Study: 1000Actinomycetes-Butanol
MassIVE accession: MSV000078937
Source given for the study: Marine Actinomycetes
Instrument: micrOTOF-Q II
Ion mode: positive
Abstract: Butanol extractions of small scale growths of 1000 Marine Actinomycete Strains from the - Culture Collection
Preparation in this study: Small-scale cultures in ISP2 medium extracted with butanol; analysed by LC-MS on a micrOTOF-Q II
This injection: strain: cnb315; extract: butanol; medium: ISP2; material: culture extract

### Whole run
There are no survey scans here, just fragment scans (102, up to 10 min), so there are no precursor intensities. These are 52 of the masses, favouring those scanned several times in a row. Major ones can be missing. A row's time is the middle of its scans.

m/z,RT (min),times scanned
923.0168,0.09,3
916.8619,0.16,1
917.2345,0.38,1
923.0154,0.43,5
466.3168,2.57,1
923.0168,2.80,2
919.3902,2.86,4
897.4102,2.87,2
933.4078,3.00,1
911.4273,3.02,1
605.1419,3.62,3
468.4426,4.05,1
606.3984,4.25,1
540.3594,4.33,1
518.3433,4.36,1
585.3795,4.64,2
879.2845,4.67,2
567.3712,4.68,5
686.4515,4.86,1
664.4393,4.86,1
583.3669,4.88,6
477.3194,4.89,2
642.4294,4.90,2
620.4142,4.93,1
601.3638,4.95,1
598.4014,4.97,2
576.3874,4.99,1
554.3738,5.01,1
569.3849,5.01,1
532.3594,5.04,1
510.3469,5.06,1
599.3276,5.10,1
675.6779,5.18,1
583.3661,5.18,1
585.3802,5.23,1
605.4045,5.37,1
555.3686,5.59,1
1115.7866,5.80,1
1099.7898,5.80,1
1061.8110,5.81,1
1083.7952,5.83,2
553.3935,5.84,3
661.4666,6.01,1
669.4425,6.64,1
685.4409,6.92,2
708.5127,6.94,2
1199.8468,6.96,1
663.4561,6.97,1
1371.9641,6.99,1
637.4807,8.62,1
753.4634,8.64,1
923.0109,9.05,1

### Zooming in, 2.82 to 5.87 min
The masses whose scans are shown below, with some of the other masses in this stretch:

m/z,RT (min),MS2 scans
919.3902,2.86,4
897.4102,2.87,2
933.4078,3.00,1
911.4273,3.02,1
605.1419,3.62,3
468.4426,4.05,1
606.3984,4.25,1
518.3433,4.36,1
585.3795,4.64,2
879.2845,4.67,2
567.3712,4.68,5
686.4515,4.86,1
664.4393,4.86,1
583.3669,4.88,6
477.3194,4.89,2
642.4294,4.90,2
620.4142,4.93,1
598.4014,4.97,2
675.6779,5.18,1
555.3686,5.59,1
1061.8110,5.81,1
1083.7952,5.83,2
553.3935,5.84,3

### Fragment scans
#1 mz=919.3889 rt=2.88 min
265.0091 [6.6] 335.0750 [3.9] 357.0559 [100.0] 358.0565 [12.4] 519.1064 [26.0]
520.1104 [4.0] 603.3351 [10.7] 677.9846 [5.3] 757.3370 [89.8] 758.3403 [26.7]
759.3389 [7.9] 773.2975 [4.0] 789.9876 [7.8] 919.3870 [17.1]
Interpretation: Tentative composition C37H69NaO22P+.
Candidates for C37H69O22P [M+Na]+, with the chance of each: LPIM2(16:0/0:0), CCCCCCCCCCCCCCCC(=O)OCC(O)COP(=O)(O)OC1C(OC2OC(CO)C(O)C(O)C2O)C(O)C(O)C(O)C1OC1OC(CO)C(O)C(O)C1O 0.25; none of these 0.75
Assigned peaks: 919.3870: C37H69NaO22P+ precursor; 757.3370: C31H59NaO17P+

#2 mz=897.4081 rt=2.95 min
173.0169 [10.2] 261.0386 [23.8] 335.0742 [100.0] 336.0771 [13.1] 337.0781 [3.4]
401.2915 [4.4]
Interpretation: Tentative composition C37H70O22P+.
Candidates for C37H69O22P [M+H]+, with the chance of each: LPIM2(16:0/0:0), CCCCCCCCCCCCCCCC(=O)OCC(O)COP(=O)(O)OC1C(OC2OC(CO)C(O)C(O)C2O)C(O)C(O)C(O)C1OC1OC(CO)C(O)C(O)C1O 0.37; none of these 0.63
Assigned peaks: 401.2915: C22H41O6+

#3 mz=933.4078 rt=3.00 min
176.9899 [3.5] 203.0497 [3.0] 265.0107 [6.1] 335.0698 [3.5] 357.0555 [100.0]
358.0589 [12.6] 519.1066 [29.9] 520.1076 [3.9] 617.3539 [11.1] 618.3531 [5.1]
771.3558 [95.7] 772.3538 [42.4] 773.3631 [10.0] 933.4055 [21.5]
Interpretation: Tentative composition C38H71NaO22P+.

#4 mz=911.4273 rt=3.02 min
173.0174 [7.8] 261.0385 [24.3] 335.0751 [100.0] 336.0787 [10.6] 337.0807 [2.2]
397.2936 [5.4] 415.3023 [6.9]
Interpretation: Tentative composition C38H72O22P+.
Candidates for C38H71O22P [M+H]+, with the chance of each: LPIM2(17:0/0:0), CCCCCCCCCCCCCCCCC(=O)OCC(O)COP(=O)(O)OC1C(OC2OC(CO)C(O)C(O)C2O)C(O)C(O)C(O)C1OC1OC(CO)C(O)C(O)C1O 0.44; none of these 0.56
Assigned peaks: 397.2936: C23H41O5+

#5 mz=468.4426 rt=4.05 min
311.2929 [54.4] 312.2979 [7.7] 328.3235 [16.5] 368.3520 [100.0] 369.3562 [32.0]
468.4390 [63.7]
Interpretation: [M+H]+ of C29H57NO3; a weak lead is CCCCCCCCCCCCCCCCCC(=O)OCCN1C(C)(C)CC(O)CC1(C)C or something close to it.
Assigned peaks: 468.4390: C29H58NO3+ precursor; 368.3520: C23H46NO2+; 328.3235: C20H42NO2+; 311.2929: C20H39O2+

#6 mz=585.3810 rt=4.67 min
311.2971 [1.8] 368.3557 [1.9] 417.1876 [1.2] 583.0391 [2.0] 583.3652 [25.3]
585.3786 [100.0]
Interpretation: Ranked ion formulas (unconfirmed): C28H58O10P+ 0.15.

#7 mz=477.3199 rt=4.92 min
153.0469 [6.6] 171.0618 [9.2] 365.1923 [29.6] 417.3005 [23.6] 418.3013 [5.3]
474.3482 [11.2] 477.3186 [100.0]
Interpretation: Tentative composition C26H46NaO6+.
Assigned peaks: 477.3186: C26H46NaO6+ precursor; 365.1923: C18H30NaO6+; 171.0618: C6H12NaO4+

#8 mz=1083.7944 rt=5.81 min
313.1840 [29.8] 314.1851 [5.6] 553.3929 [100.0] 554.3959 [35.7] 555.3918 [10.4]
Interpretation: Tentative composition C60H116NaO10S2+. This ion alone may not settle the call. Some main peaks are unassigned, so the spectrum may be mixed.

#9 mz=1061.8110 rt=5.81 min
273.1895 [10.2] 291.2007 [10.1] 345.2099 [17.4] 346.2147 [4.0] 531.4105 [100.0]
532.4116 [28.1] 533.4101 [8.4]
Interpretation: Tentative composition C60H117O10S2+. Some main peaks are unassigned, so the spectrum may be mixed.

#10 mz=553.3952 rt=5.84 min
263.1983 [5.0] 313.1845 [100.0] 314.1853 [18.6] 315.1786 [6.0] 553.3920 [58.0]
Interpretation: Likely formula C30H58O5S ([M+Na]+, ion C30H58NaO5S+).
Candidates for C30H58O5S [M+Na]+, with the chance of each: Didodecyl 3,3'-sulphinylbispropionate, CCCCCCCCCCCCOC(=O)CC[S+]([O-])CCC(=O)OCCCCCCCCCCCC 0.37; none of these 0.63
Assigned peaks: 553.3920: C30H58NaO5S+ precursor; 313.1845: C17H29O3S+

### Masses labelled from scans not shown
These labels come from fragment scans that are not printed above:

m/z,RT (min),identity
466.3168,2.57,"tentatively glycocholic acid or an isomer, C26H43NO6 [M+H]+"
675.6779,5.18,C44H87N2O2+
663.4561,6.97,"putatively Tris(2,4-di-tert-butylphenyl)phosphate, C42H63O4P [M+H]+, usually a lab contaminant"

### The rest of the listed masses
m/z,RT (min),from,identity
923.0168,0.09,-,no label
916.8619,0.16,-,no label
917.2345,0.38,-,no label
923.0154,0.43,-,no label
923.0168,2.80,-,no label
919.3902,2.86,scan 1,tentatively C37H69NaO22P+
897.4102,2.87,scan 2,tentatively C37H70O22P+
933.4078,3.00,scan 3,tentatively C38H71NaO22P+
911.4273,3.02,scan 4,tentatively C38H72O22P+
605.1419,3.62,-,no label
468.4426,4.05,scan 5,"tentatively CCCCCCCCCCCCCCCCCC(=O)OCCN1C(C)(C)CC(O)CC1(C)C or an isomer, C29H57NO3 [M+H]+, usually a lab contaminant"
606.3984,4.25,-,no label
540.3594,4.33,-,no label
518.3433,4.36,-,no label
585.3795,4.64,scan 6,no label
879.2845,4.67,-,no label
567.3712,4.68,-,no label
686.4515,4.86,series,"probably an ethoxylated polymer, one of a series with steps of C2H4O"
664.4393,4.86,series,"probably an ethoxylated polymer, one of a series with steps of C2H4O"
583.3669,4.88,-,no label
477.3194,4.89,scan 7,tentatively C26H46NaO6+
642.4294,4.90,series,"probably an ethoxylated polymer, one of a series with steps of C2H4O"
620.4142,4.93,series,"probably an ethoxylated polymer, one of a series with steps of C2H4O"
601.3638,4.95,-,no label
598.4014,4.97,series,"probably an ethoxylated polymer, one of a series with steps of C2H4O"
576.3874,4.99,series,"probably an ethoxylated polymer, one of a series with steps of C2H4O"
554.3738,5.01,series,"probably an ethoxylated polymer, one of a series with steps of C2H4O"
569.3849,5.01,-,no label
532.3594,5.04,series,"probably an ethoxylated polymer, one of a series with steps of C2H4O"
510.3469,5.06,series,"probably an ethoxylated polymer, one of a series with steps of C2H4O"
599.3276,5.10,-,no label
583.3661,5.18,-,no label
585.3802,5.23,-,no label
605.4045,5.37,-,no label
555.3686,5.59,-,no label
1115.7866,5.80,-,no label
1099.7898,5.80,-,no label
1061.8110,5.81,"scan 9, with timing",probably [2M+H]+ of the molecule that gives 553.3935 (C30H58O5S)
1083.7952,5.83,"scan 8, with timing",probably [2M+Na]+ of the molecule that gives 553.3935 (C30H58O5S)
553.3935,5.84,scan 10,probably C30H58O5S [M+Na]+
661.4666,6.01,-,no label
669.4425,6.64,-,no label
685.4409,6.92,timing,"probably [M+Na]+ of the molecule that gives 663.4561 (putatively Tris(2,4-di-tert-butylphenyl)phosphate), usually a lab contaminant"
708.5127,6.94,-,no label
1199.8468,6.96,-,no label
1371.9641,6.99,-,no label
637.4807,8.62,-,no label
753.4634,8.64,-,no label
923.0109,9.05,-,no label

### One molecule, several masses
- At 5.84 min, 3 masses probably come from one molecule, C30H58O5S: 553.3935 [M+Na]+, 1061.8110 [2M+H]+ and 1083.7952 [2M+Na]+.
- At 6.97 min, 2 masses probably come from one molecule, putatively Tris(2,4-di-tert-butylphenyl)phosphate (C42H63O4P), usually a lab contaminant: 663.4561 [M+H]+ and 685.4409 [M+Na]+.